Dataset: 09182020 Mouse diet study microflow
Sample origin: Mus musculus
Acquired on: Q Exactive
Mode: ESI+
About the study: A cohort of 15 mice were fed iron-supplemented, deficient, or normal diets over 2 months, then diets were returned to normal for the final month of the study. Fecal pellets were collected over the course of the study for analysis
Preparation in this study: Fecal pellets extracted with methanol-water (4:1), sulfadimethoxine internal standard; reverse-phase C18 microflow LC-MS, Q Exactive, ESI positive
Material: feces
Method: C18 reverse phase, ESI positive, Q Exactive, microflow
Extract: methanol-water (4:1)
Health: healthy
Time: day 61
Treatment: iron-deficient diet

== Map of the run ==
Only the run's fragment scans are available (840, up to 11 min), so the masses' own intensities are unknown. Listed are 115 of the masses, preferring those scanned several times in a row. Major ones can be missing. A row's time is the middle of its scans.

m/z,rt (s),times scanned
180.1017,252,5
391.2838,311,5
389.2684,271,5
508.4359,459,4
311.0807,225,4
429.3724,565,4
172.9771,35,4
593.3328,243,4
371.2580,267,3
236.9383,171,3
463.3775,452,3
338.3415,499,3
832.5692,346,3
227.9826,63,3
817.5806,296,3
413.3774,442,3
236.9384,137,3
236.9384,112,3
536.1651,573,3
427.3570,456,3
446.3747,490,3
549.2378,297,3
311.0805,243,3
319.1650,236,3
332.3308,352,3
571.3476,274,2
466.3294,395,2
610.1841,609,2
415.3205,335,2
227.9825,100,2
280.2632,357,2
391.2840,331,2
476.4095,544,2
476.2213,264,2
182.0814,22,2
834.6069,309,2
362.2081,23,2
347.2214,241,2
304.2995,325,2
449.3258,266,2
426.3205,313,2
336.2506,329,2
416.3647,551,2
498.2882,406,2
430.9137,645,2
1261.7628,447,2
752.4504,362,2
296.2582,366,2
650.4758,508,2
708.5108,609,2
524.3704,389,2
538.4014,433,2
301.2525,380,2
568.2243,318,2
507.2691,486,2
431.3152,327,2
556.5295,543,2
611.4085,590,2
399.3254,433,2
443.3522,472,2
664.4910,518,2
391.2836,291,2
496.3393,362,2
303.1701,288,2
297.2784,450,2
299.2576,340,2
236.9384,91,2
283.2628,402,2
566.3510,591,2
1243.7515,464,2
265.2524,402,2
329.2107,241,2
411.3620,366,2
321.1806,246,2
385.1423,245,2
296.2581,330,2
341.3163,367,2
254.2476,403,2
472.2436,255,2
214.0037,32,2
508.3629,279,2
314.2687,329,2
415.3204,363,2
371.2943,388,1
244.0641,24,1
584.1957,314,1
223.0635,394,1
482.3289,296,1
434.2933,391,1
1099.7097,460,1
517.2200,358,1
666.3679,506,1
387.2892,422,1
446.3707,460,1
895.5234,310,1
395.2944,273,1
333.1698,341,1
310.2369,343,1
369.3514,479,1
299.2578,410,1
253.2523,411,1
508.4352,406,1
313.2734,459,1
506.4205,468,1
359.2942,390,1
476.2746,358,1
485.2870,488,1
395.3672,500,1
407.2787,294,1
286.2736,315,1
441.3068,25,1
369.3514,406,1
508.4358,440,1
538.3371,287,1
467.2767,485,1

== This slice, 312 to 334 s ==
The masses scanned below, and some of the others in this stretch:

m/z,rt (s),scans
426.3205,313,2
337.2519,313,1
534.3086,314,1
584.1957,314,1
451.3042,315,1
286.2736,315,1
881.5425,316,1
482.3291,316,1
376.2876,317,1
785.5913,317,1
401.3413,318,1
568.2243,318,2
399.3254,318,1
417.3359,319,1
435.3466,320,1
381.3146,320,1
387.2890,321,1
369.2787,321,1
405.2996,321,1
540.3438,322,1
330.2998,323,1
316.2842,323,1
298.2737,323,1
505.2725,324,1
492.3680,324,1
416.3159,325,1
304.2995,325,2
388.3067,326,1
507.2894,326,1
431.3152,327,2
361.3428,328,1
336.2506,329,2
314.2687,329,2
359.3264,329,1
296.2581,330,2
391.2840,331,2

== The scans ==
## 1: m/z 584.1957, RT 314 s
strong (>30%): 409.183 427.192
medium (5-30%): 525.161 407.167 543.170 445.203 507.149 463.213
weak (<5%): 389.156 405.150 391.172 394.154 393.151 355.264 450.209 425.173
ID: No annotation.

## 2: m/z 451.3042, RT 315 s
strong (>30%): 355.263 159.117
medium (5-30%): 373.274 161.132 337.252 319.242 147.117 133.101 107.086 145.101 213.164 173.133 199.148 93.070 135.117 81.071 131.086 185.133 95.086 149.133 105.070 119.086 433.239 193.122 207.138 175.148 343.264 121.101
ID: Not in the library, but it fragments like Muricholic acid (CC(CCC(=O)O)C1CCC2C3C(O)C(O)C4CC(O)CCC4(C)C3CCC12C) offset by +42.0106 = +C2H2O. That gives C26H42O6 ([M+H]+).

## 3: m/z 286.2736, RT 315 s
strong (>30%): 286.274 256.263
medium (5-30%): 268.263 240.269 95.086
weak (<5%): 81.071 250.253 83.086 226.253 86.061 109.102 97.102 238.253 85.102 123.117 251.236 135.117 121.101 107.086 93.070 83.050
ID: Ion formula C17H36NO2+; adduct and structure open. Estimated probability 1.00.

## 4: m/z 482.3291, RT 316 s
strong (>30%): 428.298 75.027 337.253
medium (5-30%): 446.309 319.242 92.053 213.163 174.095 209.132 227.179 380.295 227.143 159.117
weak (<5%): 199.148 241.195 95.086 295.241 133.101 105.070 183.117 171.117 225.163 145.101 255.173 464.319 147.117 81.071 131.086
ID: Likely formula C27H47NO4S ([M+H]+, ion C27H48NO4S+). Estimated probability 0.97. Class: Steroids and steroid derivatives.
Possible structures for C27H47NO4S [M+H]+ (probability): CSCCNC(=O)CCC(C)C1CCC2C3C(O)CC4CC(O)CCC4(C)C3CC(O)C12C (45%); CSCCNC(=O)CCC(C)C1CCC2C3C(O)C(O)C4CC(O)CCC4(C)C3CCC12C (14%); CSCCNC(=O)CCC(C)C1C(O)CC2C3C(O)CC4CC(O)CCC4(C)C3CCC21C (in silico) (3%); none of these (38%)

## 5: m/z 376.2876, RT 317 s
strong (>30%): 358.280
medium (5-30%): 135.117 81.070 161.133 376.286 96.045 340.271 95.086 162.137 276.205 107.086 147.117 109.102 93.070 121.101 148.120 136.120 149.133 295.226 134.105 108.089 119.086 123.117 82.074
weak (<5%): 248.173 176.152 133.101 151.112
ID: By mass alone: 161.133 C12H17+, 135.117 C10H15+, 96.045 C5H6NO+, 95.086 C7H11+, 81.070 C6H9+.

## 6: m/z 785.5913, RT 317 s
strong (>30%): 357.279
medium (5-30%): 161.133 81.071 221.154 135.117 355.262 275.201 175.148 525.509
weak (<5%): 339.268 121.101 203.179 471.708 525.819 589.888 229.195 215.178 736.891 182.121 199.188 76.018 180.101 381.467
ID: Ion formula C48H81O8+; adduct and structure open. Estimated probability 1.00. Class: Steroids and steroid derivatives.

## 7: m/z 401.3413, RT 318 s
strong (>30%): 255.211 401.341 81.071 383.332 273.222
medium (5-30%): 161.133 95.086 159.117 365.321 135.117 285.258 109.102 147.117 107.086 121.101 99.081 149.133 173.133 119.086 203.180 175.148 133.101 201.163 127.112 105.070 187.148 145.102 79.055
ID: Ion formula C27H45O2+; adduct and structure open. Estimated probability 1.00.

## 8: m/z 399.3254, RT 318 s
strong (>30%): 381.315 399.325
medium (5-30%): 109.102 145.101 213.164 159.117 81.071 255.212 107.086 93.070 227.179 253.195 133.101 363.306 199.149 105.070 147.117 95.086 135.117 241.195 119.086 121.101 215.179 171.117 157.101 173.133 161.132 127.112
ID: Ion formula C27H43O2+; adduct and structure open. Estimated probability 1.00. Class: Steroids and steroid derivatives.

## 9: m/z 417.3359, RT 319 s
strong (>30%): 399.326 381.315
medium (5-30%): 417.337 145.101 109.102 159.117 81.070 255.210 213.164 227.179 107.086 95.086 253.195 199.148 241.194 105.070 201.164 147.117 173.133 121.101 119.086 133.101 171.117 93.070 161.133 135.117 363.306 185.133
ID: Ion formula C27H45O3+; adduct and structure open. Estimated probability 1.00.

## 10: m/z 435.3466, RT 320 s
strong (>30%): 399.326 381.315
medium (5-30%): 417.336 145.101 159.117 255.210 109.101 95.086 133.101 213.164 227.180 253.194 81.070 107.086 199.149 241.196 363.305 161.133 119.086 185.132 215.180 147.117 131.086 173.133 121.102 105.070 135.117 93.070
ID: Ion formula C27H47O4+; adduct and structure open. Estimated probability 1.00. Class: Steroids and steroid derivatives.

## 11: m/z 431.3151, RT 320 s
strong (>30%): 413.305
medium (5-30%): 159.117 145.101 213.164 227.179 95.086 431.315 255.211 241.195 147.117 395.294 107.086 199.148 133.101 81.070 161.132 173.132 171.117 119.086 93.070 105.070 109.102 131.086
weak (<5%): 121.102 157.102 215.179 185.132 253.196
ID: Level 2: C27H46O6 | [M+H-2H2O]+ | C(CO)(CCCC(C)C1CCC2C3C(O)CC4CC(O)CCC4(C)C3CC(O)C12C)C(=O)O

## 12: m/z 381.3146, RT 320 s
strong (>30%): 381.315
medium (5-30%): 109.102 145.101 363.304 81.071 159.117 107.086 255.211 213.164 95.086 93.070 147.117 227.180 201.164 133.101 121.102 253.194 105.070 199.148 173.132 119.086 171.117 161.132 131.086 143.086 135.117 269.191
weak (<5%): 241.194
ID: Ion formula C27H41O+; adduct and structure open. Estimated probability 1.00. Class: Steroids and steroid derivatives. Possibly formed in the source.

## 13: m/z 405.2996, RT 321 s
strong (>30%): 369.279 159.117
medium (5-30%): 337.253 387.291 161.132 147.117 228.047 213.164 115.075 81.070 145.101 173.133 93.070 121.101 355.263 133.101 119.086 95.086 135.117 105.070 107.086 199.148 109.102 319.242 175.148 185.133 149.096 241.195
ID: Ion formula C25H41O4+; adduct and structure open. Estimated probability 1.00. Class: Steroids and steroid derivatives.

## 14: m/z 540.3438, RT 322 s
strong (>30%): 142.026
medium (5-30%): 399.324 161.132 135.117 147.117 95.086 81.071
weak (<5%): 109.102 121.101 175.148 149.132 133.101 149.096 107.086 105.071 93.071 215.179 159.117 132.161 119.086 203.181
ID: Precursor loses C2H8NO4P to 399.324. By mass alone: 161.132 C12H17+, 147.117 C11H15+, 135.117 C10H15+, 95.086 C7H11+.

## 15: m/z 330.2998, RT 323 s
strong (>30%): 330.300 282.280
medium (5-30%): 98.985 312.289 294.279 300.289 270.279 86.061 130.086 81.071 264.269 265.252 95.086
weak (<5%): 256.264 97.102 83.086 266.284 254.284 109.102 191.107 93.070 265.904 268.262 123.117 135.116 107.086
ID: Ion formula C19H40NO3+; adduct and structure open. Estimated probability 0.99.

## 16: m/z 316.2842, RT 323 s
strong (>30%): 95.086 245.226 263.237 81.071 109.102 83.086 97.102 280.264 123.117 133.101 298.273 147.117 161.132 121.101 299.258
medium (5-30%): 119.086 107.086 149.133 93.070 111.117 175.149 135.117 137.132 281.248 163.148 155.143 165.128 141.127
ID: Ion formula C18H38NO3+; adduct and structure open. Estimated probability 1.00.

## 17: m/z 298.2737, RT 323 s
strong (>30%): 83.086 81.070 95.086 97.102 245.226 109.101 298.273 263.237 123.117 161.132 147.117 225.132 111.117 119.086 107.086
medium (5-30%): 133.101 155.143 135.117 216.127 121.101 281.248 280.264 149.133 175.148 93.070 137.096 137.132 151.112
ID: Ion formula C18H36NO2+; adduct and structure open. Estimated probability 1.00. Class: Fatty Acyls.
Possible structures for C18H35NO2 [M+H]+ (probability): CCCCCCCCCC(=O)CCCCCCCC(N)=O (in silico) (17%); 8-(3-octyloxiran-2-yl)octanamide, CCCCCCCCC1OC1CCCCCCCC(N)=O (4%); none of these (79%)

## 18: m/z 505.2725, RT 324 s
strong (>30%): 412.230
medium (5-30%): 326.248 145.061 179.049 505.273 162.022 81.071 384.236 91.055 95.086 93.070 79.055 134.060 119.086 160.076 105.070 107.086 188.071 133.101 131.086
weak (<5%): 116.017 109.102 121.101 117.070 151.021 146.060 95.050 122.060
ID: By mass alone: 145.061 C5H9N2O3+, 95.086 C7H11+, 93.070 C7H9+, 91.055 C7H7+, 79.055 C6H7+. Candidate ion formulas, none certain: C27H41N2O5S+ 0.81.

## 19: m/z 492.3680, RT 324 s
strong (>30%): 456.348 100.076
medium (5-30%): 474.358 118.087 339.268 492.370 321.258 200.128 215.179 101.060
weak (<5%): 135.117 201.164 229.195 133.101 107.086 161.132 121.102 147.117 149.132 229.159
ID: [M+H]+ of C29H49NO5. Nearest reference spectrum Val-DCA, CC(C)C(NC(=O)CCC(C)C1CCC2C3CCC4CC(O)CCC4(C)C3CC(O)C12C)C(=O)O; the fit is partial, so an isomer is as likely. Alternative with the same formula: Val-UDCA (CC(C)C(NC(=O)CCC(C)C1CCC2C3C(O)CC4CC(O)CCC4(C)C3CCC12C)C(=O)O).

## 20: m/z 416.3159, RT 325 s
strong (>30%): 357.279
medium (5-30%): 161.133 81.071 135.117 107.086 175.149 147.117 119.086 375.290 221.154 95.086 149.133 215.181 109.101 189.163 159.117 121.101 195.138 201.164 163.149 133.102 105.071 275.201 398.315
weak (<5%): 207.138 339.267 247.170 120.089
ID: Ion formula C26H42NO3+; adduct and structure open. Estimated probability 0.96. Class: Steroids and steroid derivatives.

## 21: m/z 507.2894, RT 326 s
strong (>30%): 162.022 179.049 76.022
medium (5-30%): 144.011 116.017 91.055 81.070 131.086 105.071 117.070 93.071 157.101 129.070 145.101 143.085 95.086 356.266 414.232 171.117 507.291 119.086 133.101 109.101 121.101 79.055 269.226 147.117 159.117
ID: By mass alone: 131.086 C10H11+, 117.070 C9H9+, 105.071 C8H9+, 91.055 C7H7+, 81.070 C6H9+.

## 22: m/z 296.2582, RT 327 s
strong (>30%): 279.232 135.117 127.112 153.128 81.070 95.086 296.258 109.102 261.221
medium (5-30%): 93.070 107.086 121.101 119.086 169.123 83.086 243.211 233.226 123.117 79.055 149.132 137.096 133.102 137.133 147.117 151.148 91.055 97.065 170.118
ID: Ion formula C18H34NO2+; adduct and structure open. Estimated probability 0.98.

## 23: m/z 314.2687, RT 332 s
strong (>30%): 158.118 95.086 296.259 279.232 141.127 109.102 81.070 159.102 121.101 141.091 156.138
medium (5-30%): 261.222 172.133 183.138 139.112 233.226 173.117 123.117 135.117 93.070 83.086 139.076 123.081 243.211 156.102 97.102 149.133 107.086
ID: Ion formula C18H36NO3+; adduct and structure open. Estimated probability 0.99. Class: Fatty Acyls.

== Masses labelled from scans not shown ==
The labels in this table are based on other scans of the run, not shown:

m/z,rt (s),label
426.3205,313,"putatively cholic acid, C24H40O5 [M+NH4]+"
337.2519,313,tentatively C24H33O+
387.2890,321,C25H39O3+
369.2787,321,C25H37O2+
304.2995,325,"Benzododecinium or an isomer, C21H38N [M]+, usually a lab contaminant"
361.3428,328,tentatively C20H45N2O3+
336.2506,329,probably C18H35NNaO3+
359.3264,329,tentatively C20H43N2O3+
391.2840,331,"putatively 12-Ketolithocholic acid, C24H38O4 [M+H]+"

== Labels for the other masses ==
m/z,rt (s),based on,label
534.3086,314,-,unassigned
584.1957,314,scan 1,unassigned
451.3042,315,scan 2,probably C26H42O6 [M+H]+
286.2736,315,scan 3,C17H36NO2+
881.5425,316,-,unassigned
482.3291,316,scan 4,probably C27H47NO4S [M+H]+
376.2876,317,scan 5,unassigned
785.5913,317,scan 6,C48H81O8+
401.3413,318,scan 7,C27H45O2+
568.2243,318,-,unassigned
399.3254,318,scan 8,C27H43O2+
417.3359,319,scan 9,C27H45O3+
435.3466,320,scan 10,C27H47O4+
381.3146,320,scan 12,C27H41O+
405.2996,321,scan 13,C25H41O4+
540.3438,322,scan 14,unassigned
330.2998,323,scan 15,C19H40NO3+
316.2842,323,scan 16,C18H38NO3+
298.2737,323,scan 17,C18H36NO2+
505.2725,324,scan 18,unassigned
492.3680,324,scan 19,"tentatively Val-DCA or an isomer, C29H49NO5 [M+H]+"
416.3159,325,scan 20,C26H42NO3+
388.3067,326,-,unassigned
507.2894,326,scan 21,unassigned
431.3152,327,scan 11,"putatively CC(CCCC(CO)C(=O)O)C1CCC2C3C(O)CC4CC(O)CCC4(C)C3CC(O)C12C, C27H46O6 [M+H-2H2O]+"
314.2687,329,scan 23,C18H36NO3+
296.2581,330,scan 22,C18H34NO2+